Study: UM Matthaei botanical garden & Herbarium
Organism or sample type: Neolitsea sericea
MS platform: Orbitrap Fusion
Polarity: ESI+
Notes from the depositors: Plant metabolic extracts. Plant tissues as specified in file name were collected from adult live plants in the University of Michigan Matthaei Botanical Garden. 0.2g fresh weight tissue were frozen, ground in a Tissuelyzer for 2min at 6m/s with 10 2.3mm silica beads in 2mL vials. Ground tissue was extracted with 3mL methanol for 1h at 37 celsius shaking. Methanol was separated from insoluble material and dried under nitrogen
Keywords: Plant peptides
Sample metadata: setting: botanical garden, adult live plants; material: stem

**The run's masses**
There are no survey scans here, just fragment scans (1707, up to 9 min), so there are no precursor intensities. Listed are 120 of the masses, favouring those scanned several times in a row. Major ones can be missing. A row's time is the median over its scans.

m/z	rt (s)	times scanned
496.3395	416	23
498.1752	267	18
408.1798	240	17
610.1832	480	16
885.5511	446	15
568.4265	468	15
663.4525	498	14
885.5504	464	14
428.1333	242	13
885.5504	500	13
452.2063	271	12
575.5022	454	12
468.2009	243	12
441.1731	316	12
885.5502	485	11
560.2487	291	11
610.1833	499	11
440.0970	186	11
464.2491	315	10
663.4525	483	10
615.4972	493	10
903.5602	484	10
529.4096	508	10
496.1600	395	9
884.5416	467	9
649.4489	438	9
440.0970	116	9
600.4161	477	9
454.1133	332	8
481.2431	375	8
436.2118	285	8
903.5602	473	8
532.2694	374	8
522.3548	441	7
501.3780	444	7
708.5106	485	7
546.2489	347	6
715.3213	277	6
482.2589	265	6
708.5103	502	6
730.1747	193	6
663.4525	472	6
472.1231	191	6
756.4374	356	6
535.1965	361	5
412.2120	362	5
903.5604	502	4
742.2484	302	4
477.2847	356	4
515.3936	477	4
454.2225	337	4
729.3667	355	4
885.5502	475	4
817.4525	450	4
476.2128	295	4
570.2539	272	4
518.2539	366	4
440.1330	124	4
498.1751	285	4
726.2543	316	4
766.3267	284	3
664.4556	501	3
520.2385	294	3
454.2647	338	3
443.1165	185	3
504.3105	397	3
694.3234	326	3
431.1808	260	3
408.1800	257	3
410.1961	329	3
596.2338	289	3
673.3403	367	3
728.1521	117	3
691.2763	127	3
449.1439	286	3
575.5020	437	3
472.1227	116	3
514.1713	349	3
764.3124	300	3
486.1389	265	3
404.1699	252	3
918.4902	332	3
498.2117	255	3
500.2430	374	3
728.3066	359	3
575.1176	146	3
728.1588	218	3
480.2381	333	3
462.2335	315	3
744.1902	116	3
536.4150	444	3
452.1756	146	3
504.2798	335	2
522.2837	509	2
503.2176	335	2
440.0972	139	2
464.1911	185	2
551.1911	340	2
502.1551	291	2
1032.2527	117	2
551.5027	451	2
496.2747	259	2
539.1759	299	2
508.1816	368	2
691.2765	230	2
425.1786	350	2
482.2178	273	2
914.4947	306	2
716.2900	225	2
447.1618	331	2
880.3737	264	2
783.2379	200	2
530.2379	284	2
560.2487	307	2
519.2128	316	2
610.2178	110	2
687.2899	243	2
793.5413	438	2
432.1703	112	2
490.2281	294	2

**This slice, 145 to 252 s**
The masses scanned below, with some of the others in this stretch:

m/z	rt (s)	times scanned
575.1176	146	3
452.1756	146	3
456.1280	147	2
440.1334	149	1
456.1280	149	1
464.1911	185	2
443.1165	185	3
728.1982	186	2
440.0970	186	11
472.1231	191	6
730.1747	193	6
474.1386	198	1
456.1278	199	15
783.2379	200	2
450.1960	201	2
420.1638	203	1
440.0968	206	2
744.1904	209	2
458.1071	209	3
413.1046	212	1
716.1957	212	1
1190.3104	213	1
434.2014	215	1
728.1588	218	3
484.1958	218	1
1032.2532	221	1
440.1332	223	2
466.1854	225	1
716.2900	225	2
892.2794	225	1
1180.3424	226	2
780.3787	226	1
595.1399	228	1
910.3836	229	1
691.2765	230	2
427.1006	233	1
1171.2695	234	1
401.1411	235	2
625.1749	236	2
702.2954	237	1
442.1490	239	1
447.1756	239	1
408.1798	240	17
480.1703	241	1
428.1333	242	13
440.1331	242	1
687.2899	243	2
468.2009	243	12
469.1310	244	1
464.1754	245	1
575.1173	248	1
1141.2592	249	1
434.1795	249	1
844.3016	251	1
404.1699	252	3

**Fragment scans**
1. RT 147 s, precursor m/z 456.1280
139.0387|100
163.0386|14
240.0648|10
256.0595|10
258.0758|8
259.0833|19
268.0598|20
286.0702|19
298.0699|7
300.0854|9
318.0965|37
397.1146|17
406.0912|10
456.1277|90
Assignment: Tentative composition C23H22NO9+.
Annotated peaks:
- 139.0387 = C7H7O3+
- 163.0386 = C9H7O3+
- 240.0648 = C14H10NO3+
- 256.0595 = C14H10NO4+
- 258.0758 = C14H12NO4+
- 259.0833 = C14H13NO4+•
- 268.0598 = C15H10NO4+
- 286.0702 = C15H12NO5+
- 298.0699 = C16H12NO5+
- 300.0854 = C16H14NO5+
- 318.0965 = C16H16NO6+
- 397.1146 = C21H19NO7+•
- 406.0912 = C22H16NO7+
- 456.1277 = C23H22NO9+ precursor

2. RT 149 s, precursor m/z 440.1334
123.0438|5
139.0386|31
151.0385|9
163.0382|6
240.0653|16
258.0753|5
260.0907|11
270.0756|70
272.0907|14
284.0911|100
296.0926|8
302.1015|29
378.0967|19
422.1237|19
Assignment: Losses from the precursor: H2O to 422.1237. Formula candidates: C23H22NO8+ 0.81; C15H26N3O10S+ 0.16. If C23H22NO8+: fragments: 422.1237 C23H20NO7+, 378.0967 C21H16NO6+, 302.1015 C16H16NO5+, 284.0911 C16H14NO4+, 272.0907 C15H14NO4+, 270.0756 C15H12NO4+, 260.0907 C14H14NO4+, 258.0753 C14H12NO4+, 240.0653 C14H10NO3+, 163.0382 C9H7O3+, 151.0385 C8H7O3+, 139.0386 C7H7O3+, 123.0438 C7H7O2+.

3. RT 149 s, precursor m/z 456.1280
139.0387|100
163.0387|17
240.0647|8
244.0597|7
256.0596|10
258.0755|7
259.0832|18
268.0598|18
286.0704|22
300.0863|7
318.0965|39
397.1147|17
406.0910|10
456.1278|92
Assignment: Tentative composition C23H22NO9+.
Annotated peaks:
- 139.0387 = C7H7O3+
- 163.0387 = C9H7O3+
- 240.0647 = C14H10NO3+
- 244.0597 = C13H10NO4+
- 256.0596 = C14H10NO4+
- 258.0755 = C14H12NO4+
- 259.0832 = C14H13NO4+•
- 268.0598 = C15H10NO4+
- 286.0704 = C15H12NO5+
- 300.0863 = C16H14NO5+
- 318.0965 = C16H16NO6+
- 397.1147 = C21H19NO7+•
- 406.0910 = C22H16NO7+
- 456.1278 = C23H22NO9+ precursor

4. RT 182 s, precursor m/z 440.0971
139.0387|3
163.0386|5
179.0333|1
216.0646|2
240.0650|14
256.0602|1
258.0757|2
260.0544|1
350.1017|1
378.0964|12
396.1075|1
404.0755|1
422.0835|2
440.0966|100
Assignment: Tentative composition C22H18NO9+.
Annotated peaks:
- 139.0387 = C7H7O3+
- 163.0386 = C9H7O3+
- 179.0333 = C9H7O4+
- 216.0646 = C12H10NO3+
- 240.0650 = C14H10NO3+
- 256.0602 = C14H10NO4+
- 258.0757 = C14H12NO4+
- 260.0544 = C13H10NO5+
- 350.1017 = C20H16NO5+
- 378.0964 = C21H16NO6+
- 396.1075 = C21H18NO7+
- 404.0755 = C22H14NO7+
- 440.0966 = C22H18NO9+ precursor

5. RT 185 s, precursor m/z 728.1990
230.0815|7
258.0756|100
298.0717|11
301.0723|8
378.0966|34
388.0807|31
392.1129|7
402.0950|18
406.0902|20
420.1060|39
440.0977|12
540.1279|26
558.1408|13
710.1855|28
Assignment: Formula candidates: C38H34NO14+ 0.30.

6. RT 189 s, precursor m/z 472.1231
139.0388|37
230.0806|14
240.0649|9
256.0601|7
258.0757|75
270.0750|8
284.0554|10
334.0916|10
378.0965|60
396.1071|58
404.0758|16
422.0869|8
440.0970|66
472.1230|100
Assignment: Composition C23H22NO10+; not identified further. Class: Flavonoids.
Annotated peaks:
- 139.0388 = C7H7O3+
- 230.0806 = C13H12NO3+
- 240.0649 = C14H10NO3+
- 256.0601 = C14H10NO4+
- 258.0757 = C14H12NO4+
- 270.0750 = C15H12NO4+
- 284.0554 = C15H10NO5+
- 334.0916 = C16H16NO7+
- 378.0965 = C21H16NO6+
- 396.1071 = C21H18NO7+
- 404.0758 = C22H14NO7+
- 422.0869 = C22H16NO8+
- 440.0970 = C22H18NO9+
- 472.1230 = C23H22NO10+ precursor

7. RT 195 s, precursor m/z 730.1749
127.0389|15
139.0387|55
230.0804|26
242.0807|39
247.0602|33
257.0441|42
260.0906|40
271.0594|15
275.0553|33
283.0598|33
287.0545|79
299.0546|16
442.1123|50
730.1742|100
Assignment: Low-mass fragments fit 139.0387 C7H7O3+, 127.0389 C6H7O3+. Formula candidates: C37H32NO15+ 0.09.

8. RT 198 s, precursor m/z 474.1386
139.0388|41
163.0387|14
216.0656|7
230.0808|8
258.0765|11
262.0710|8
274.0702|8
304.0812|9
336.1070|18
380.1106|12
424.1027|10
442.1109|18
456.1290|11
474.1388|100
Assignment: Tentative composition C23H24NO10+.
Annotated peaks:
- 139.0388 = C7H7O3+
- 163.0387 = C9H7O3+
- 216.0656 = C12H10NO3+
- 230.0808 = C13H12NO3+
- 258.0765 = C14H12NO4+
- 262.0710 = C13H12NO5+
- 274.0702 = C14H12NO5+
- 304.0812 = C15H14NO6+
- 336.1070 = C16H18NO7+
- 380.1106 = C18H20O9+•
- 424.1027 = C22H18NO8+
- 456.1290 = C23H22NO9+
- 474.1388 = C23H24NO10+ precursor

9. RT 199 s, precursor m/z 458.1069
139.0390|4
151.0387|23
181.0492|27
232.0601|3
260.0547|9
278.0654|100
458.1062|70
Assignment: Formula candidates: C14H24N3O12S+ 0.23.

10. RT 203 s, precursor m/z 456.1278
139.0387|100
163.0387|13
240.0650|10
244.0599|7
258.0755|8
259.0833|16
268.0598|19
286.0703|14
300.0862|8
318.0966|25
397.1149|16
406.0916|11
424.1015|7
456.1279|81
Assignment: Tentative composition C23H22NO9+.
Annotated peaks:
- 139.0387 = C7H7O3+
- 163.0387 = C9H7O3+
- 240.0650 = C14H10NO3+
- 244.0599 = C13H10NO4+
- 258.0755 = C14H12NO4+
- 259.0833 = C14H13NO4+•
- 268.0598 = C15H10NO4+
- 286.0703 = C15H12NO5+
- 300.0862 = C16H14NO5+
- 318.0966 = C16H16NO6+
- 397.1149 = C21H19NO7+•
- 406.0916 = C22H16NO7+
- 424.1015 = C22H18NO8+
- 456.1279 = C23H22NO9+ precursor

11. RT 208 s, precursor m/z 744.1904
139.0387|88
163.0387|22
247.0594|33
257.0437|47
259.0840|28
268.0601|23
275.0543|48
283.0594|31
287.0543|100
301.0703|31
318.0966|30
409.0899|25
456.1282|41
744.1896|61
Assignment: Low-mass fragments fit 139.0387 C7H7O3+. Formula candidates: C38H34NO15+ 0.17; C36H35NNaO15+ 0.09.

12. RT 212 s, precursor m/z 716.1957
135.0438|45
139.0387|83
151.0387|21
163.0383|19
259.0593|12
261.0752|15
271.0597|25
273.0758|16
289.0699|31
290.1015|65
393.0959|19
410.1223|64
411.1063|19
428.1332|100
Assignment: Ion C37H34NO14+, likely [M+H]+ of C37H33NO14; structure open.
Annotated peaks:
- 135.0438 = C8H7O2+
- 139.0387 = C7H7O3+
- 151.0387 = C8H7O3+
- 163.0383 = C9H7O3+
- 259.0593 = C14H11O5+
- 261.0752 = C14H13O5+
- 271.0597 = C15H11O5+
- 273.0758 = C15H13O5+
- 289.0699 = C15H13O6+
- 290.1015 = C15H16NO5+
- 393.0959 = C22H17O7+
- 410.1223 = C22H20NO7+
- 411.1063 = C22H19O8+
- 428.1332 = C22H22NO8+

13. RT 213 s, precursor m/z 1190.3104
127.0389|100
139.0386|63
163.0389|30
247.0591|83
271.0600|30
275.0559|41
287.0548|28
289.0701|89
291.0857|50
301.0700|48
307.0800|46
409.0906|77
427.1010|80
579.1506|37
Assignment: Low-mass fragments fit 139.0386 C7H7O3+, 127.0389 C6H7O3+.

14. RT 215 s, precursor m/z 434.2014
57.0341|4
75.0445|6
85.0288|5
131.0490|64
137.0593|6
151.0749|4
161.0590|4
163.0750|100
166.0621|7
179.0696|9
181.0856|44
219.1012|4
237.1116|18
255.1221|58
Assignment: [M+NH4]+ of C19H28O10; a weak lead is COc1cc(C=CCO)ccc1OC(CO)COC1OC(CO)C(O)C(O)C1O or something close to it.
Annotated peaks:
- 57.0341 = C3H5O+
- 75.0445 = C3H7O2+
- 85.0288 = C4H5O2+
- 131.0490 = C9H7O+
- 137.0593 = C8H9O2+
- 151.0749 = C9H11O2+
- 161.0590 = C10H9O2+
- 163.0750 = C10H11O2+
- 179.0696 = C10H11O3+
- 181.0856 = C10H13O3+
- 219.1012 = C13H15O3+
- 237.1116 = C13H17O4+
- 255.1221 = C13H19O5+
Structure candidates for C19H28O10 [M+NH4]+, most likely first:
- COc1cc(C=CCO)ccc1OC(CO)COC1OC(CO)C(O)C(O)C1O 0.28
- COc1cc(C=CCOC(CO)COC2OC(CO)C(O)C(O)C2O)ccc1O 0.13
- not listed 0.59

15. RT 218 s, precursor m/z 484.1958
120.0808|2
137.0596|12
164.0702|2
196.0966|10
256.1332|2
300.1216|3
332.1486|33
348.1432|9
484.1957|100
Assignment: Tentative composition C26H30NO8+. Another ion of the same compound would help confirm this.
Annotated peaks:
- 120.0808 = C8H10N+
- 137.0596 = C8H9O2+
- 164.0702 = C9H10NO2+
- 196.0966 = C10H14NO3+
- 256.1332 = C16H18NO2+
- 300.1216 = C17H18NO4+
- 332.1486 = C18H22NO5+
- 348.1432 = C18H22NO6+
- 484.1957 = C26H30NO8+ precursor

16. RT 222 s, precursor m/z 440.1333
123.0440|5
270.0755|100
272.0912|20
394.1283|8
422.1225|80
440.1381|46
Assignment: Composition C23H22NO8+; not identified further.
Annotated peaks:
- 123.0440 = C7H7O2+
- 270.0755 = C15H12NO4+
- 272.0912 = C15H14NO4+
- 394.1283 = C22H20NO6+
- 422.1225 = C23H20NO7+
- 440.1381 = C23H22NO8+ precursor

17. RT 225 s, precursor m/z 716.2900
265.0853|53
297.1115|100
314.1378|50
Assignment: Formula candidates: C36H46NO14+ 0.52. If C36H46NO14+: fragments: 314.1378 C18H20NO4+, 297.1115 C18H17O4+, 265.0853 C17H13O3+.

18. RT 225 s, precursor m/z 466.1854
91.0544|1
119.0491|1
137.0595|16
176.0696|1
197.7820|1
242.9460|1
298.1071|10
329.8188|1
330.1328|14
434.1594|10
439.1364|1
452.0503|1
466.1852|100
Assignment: Tentative composition C26H28NO7+.
Annotated peaks:
- 91.0544 = C7H7+
- 119.0491 = C8H7O+
- 137.0595 = C8H9O2+
- 176.0696 = C10H10NO2+
- 298.1071 = C17H16NO4+
- 330.1328 = C18H20NO5+
- 434.1594 = C25H24NO6+
- 466.1852 = C26H28NO7+ precursor

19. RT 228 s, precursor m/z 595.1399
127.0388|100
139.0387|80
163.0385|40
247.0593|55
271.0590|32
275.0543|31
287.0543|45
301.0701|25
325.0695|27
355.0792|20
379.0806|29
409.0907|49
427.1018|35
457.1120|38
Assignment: Low-mass fragments fit 139.0387 C7H7O3+, 127.0388 C6H7O3+. Formula candidates: C28H28NaO13+ 0.19.

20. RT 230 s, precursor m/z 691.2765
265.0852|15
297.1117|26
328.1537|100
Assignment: Formula candidates: C26H47N2O19+ 0.23.

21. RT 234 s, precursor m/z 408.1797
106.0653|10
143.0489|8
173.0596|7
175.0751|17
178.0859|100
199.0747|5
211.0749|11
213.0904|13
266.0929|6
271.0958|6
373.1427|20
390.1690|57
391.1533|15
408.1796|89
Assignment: Ion C24H26NO5+, likely [M+H]+ of C24H25NO5; structure open. Class: Isoquinolines and derivatives.
Annotated peaks:
- 106.0653 = C7H8N+
- 143.0489 = C10H7O+
- 173.0596 = C11H9O2+
- 175.0751 = C11H11O2+
- 178.0859 = C10H12NO2+
- 199.0747 = C13H11O2+
- 211.0749 = C14H11O2+
- 213.0904 = C14H13O2+
- 271.0958 = C16H15O4+
- 373.1427 = C24H21O4+
- 390.1690 = C24H24NO4+
- 391.1533 = C24H23O5+
- 408.1796 = C24H26NO5+ precursor
Structure candidates for C24H25NO5 [M+H]+, most likely first:
- COc1cc2c(cc1O)C(Cc1ccc(Oc3cc(CO)ccc3O)cc1)NCC2 (in silico) 0.21
- not listed 0.79

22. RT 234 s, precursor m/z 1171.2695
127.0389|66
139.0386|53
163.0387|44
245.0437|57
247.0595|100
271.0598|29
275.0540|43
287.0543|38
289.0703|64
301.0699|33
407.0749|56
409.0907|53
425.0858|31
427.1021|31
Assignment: Low-mass fragments fit 139.0386 C7H7O3+, 127.0389 C6H7O3+.

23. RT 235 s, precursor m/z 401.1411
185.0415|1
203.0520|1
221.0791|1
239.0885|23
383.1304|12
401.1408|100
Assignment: Ion C16H26NaO10+, likely [M+Na]+ of C16H26O10; structure open.
Annotated peaks:
- 185.0415 = C6H10NaO5+
- 221.0791 = C10H14NaO4+
- 239.0885 = C10H16NaO5+
- 383.1304 = C16H24NaO9+
- 401.1408 = C16H26NaO10+ precursor

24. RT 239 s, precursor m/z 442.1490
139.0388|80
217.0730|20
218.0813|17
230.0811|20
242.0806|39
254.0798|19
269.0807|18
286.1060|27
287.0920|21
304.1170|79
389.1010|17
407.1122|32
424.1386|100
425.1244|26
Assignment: Ion C23H24NO8+, likely [M+H]+ of C23H23NO8; structure open.
Annotated peaks:
- 139.0388 = C7H7O3+
- 217.0730 = C12H11NO3+•
- 218.0813 = C12H12NO3+
- 230.0811 = C13H12NO3+
- 242.0806 = C14H12NO3+
- 269.0807 = C16H13O4+
- 286.1060 = C16H16NO4+
- 287.0920 = C16H15O5+
- 304.1170 = C16H18NO5+
- 389.1010 = C23H17O6+
- 407.1122 = C23H19O7+
- 424.1386 = C23H22NO7+

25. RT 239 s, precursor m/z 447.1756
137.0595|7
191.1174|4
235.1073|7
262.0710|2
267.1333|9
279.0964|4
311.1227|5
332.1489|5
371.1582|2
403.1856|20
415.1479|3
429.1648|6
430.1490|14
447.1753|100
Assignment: Composition C22H27N2O8+; not identified further.
Annotated peaks:
- 137.0595 = C8H9O2+
- 191.1174 = C11H15N2O+
- 235.1073 = C12H15N2O3+
- 262.0710 = C13H12NO5+
- 267.1333 = C13H19N2O4+
- 279.0964 = C13H15N2O5+
- 311.1227 = C14H19N2O6+
- 332.1489 = C18H22NO5+
- 403.1856 = C21H27N2O6+
- 415.1479 = C21H23N2O7+
- 429.1648 = C22H25N2O7+
- 430.1490 = C22H24NO8+
- 447.1753 = C22H27N2O8+ precursor

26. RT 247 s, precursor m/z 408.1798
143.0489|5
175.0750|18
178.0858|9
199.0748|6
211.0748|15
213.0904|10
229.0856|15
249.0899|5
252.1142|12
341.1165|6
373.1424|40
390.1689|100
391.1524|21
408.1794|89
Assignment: Ion C24H26NO5+, likely [M+H]+ of C24H25NO5; structure open.
Annotated peaks:
- 143.0489 = C10H7O+
- 175.0750 = C11H11O2+
- 178.0858 = C10H12NO2+
- 199.0748 = C13H11O2+
- 211.0748 = C14H11O2+
- 213.0904 = C14H13O2+
- 229.0856 = C14H13O3+
- 249.0899 = C17H13O2+
- 252.1142 = C17H16O2+•
- 341.1165 = C23H17O3+
- 373.1424 = C24H21O4+
- 390.1689 = C24H24NO4+
- 391.1524 = C24H23O5+
- 408.1794 = C24H26NO5+ precursor
Structure candidates for C24H25NO5 [M+H]+, most likely first:
- COc1cc2c(cc1O)C(Cc1ccc(Oc3cc(CO)ccc3O)cc1)NCC2 (in silico) 0.21
- not listed 0.79

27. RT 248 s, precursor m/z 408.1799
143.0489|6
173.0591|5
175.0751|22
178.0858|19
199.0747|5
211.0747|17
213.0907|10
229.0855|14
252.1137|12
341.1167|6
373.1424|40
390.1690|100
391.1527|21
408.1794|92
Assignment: Ion C24H26NO5+, likely [M+H]+ of C24H25NO5; structure open. Class: Isoquinolines and derivatives.
Annotated peaks:
- 143.0489 = C10H7O+
- 173.0591 = C11H9O2+
- 175.0751 = C11H11O2+
- 178.0858 = C10H12NO2+
- 199.0747 = C13H11O2+
- 211.0747 = C14H11O2+
- 213.0907 = C14H13O2+
- 229.0855 = C14H13O3+
- 252.1137 = C17H16O2+•
- 341.1167 = C23H17O3+
- 373.1424 = C24H21O4+
- 390.1690 = C24H24NO4+
- 391.1527 = C24H23O5+
- 408.1794 = C24H26NO5+ precursor
Structure candidates for C24H25NO5 [M+H]+, most likely first:
- COc1cc2c(cc1O)C(Cc1ccc(Oc3cc(CO)ccc3O)cc1)NCC2 (in silico) 0.21
- not listed 0.79

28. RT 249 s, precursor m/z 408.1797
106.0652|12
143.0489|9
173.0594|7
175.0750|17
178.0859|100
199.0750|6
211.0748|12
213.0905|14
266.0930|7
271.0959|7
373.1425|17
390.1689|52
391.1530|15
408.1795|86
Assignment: Ion C24H26NO5+, likely [M+H]+ of C24H25NO5; structure open. Class: Isoquinolines and derivatives.
Annotated peaks:
- 106.0652 = C7H8N+
- 143.0489 = C10H7O+
- 173.0594 = C11H9O2+
- 175.0750 = C11H11O2+
- 178.0859 = C10H12NO2+
- 199.0750 = C13H11O2+
- 211.0748 = C14H11O2+
- 213.0905 = C14H13O2+
- 271.0959 = C16H15O4+
- 373.1425 = C24H21O4+
- 390.1689 = C24H24NO4+
- 391.1530 = C24H23O5+
- 408.1795 = C24H26NO5+ precursor
Structure candidates for C24H25NO5 [M+H]+, most likely first:
- COc1cc2c(cc1O)C(Cc1ccc(Oc3cc(CO)ccc3O)cc1)NCC2 (in silico) 0.21
- not listed 0.79

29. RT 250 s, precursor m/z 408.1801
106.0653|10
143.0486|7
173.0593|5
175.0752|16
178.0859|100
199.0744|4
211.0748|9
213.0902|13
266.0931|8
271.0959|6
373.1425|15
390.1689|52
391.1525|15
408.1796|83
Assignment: Ion C24H26NO5+, likely [M+H]+ of C24H25NO5; structure open. Class: Isoquinolines and derivatives.
Annotated peaks:
- 106.0653 = C7H8N+
- 143.0486 = C10H7O+
- 173.0593 = C11H9O2+
- 175.0752 = C11H11O2+
- 178.0859 = C10H12NO2+
- 199.0744 = C13H11O2+
- 211.0748 = C14H11O2+
- 213.0902 = C14H13O2+
- 271.0959 = C16H15O4+
- 373.1425 = C24H21O4+
- 390.1689 = C24H24NO4+
- 391.1525 = C24H23O5+
- 408.1796 = C24H26NO5+ precursor
Structure candidates for C24H25NO5 [M+H]+, most likely first:
- COc1cc2c(cc1O)C(Cc1ccc(Oc3cc(CO)ccc3O)cc1)NCC2 (in silico) 0.21
- not listed 0.79

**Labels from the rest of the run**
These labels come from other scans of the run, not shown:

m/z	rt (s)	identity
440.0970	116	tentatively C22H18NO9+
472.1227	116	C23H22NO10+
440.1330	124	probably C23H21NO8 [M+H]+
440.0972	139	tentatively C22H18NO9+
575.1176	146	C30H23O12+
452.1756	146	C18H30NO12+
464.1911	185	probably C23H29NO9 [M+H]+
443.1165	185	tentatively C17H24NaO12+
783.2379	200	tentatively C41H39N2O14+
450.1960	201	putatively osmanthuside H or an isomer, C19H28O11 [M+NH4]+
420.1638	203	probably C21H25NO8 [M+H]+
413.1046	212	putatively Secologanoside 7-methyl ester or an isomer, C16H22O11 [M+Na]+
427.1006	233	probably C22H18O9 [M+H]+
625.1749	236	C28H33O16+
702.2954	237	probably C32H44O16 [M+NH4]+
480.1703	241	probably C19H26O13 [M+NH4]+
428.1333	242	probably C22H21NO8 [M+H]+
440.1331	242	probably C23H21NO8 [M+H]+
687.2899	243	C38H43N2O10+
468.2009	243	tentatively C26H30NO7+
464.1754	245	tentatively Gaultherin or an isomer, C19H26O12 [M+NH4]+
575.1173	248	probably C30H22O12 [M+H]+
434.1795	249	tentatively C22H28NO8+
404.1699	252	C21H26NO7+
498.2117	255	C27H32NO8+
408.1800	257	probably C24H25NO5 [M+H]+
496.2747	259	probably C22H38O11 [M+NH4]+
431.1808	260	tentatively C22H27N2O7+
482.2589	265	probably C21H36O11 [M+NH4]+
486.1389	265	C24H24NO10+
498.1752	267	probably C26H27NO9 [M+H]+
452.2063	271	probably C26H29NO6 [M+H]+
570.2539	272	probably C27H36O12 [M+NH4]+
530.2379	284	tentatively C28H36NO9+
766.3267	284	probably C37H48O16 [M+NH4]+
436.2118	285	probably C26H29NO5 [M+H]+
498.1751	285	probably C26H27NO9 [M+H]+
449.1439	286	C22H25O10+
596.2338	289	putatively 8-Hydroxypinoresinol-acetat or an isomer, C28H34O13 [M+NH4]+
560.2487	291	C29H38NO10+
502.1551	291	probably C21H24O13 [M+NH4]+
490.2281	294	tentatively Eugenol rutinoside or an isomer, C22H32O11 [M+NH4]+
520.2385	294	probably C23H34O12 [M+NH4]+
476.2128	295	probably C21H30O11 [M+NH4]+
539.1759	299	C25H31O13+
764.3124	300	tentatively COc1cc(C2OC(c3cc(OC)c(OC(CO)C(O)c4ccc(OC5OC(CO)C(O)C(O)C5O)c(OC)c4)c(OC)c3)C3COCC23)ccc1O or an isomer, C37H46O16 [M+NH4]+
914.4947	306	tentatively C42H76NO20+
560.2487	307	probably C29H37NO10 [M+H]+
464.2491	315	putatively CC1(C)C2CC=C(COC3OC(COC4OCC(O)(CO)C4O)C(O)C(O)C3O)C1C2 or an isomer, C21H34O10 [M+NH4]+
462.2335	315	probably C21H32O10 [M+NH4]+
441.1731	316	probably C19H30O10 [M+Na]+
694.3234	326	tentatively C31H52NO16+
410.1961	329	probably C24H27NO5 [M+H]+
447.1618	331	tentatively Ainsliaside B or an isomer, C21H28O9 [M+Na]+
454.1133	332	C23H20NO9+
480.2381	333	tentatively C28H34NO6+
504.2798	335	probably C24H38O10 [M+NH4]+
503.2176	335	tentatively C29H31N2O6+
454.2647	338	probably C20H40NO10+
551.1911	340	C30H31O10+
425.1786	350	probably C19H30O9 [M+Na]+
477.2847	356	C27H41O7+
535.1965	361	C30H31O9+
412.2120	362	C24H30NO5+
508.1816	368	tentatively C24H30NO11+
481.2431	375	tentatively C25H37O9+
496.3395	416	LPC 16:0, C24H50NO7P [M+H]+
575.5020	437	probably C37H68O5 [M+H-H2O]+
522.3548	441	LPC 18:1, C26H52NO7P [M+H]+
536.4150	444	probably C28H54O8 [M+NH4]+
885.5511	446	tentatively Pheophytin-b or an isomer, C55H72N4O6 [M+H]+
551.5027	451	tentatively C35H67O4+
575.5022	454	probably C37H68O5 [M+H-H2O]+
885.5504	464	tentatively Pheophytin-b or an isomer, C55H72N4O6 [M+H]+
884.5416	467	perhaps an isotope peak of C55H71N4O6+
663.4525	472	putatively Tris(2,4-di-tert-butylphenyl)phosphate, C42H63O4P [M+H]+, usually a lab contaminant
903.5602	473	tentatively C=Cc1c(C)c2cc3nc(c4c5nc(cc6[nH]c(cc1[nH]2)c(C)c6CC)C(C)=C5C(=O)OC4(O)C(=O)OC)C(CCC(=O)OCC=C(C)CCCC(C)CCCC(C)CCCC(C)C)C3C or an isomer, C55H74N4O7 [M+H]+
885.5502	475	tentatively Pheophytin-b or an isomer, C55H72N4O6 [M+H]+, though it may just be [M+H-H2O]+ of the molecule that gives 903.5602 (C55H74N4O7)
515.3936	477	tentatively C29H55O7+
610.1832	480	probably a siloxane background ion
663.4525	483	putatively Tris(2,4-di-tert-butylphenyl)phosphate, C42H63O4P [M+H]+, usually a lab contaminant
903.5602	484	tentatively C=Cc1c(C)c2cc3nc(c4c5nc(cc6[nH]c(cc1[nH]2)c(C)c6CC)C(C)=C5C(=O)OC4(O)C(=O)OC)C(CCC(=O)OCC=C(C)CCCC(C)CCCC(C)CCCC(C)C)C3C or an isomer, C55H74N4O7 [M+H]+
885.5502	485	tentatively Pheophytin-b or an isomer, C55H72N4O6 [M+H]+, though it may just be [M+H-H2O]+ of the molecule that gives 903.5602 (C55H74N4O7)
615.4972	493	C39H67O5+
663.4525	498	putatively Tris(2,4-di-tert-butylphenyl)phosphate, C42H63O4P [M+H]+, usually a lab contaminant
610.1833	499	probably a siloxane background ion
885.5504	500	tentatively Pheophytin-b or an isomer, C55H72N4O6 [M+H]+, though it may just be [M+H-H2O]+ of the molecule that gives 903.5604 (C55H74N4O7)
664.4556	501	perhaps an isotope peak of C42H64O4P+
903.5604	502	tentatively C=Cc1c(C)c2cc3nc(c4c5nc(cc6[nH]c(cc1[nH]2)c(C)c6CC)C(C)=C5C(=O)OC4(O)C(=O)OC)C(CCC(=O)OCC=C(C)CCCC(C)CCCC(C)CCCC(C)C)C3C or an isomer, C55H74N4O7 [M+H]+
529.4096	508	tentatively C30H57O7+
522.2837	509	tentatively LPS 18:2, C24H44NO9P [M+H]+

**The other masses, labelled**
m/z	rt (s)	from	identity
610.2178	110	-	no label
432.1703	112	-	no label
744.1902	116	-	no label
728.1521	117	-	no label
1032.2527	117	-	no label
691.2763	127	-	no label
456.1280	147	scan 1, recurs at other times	tentatively C23H22NO9+ (perhaps background, or a peak's tail)
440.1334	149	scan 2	no label
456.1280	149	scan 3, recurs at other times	tentatively C23H22NO9+ (perhaps background, or a peak's tail)
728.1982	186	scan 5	no label
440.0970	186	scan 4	tentatively C22H18NO9+
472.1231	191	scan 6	C23H22NO10+
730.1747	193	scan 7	no label
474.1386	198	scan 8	tentatively C23H24NO10+
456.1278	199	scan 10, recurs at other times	tentatively C23H22NO9+ (perhaps background, or a peak's tail)
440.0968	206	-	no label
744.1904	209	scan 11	no label
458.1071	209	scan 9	no label
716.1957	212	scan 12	probably C37H33NO14 [M+H]+
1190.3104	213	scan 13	no label
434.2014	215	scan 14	tentatively COc1cc(C=CCO)ccc1OC(CO)COC1OC(CO)C(O)C(O)C1O or an isomer, C19H28O10 [M+NH4]+
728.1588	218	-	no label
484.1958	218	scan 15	tentatively C26H30NO8+
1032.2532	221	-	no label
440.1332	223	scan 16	C23H22NO8+
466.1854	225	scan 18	tentatively C26H28NO7+
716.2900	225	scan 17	no label
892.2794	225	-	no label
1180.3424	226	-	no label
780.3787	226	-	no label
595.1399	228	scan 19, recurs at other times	no label (perhaps background, or a peak's tail)
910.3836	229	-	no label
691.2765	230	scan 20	no label
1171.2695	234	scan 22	no label
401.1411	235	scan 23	probably C16H26O10 [M+Na]+
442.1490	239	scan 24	probably C23H23NO8 [M+H]+
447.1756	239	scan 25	C22H27N2O8+
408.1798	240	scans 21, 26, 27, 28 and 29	probably C24H25NO5 [M+H]+
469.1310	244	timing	probably [M+Na]+ of the molecule that gives 464.1754 (tentatively Gaultherin or an isomer)
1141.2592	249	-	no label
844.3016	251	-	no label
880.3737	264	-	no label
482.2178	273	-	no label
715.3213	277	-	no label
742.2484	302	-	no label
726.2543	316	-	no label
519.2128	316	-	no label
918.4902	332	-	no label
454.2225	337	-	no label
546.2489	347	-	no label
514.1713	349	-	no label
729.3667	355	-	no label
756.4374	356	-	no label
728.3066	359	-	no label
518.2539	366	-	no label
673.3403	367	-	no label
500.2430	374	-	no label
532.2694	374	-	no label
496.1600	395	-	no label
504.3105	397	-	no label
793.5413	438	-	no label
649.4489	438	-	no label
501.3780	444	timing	probably [M+H-H2O]+ of the molecule that gives 536.4150 (C28H54O8)
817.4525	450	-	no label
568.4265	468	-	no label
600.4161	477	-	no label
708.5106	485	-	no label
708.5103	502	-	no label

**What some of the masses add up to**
- At 245 s, 2 masses probably come from one molecule, tentatively Gaultherin or an isomer (C19H26O12): 464.1754 [M+NH4]+ and 469.1310 [M+Na]+.
- At 444 s, 2 masses probably come from one molecule, C28H54O8: 536.4150 [M+NH4]+ and 501.3780 [M+H-H2O]+.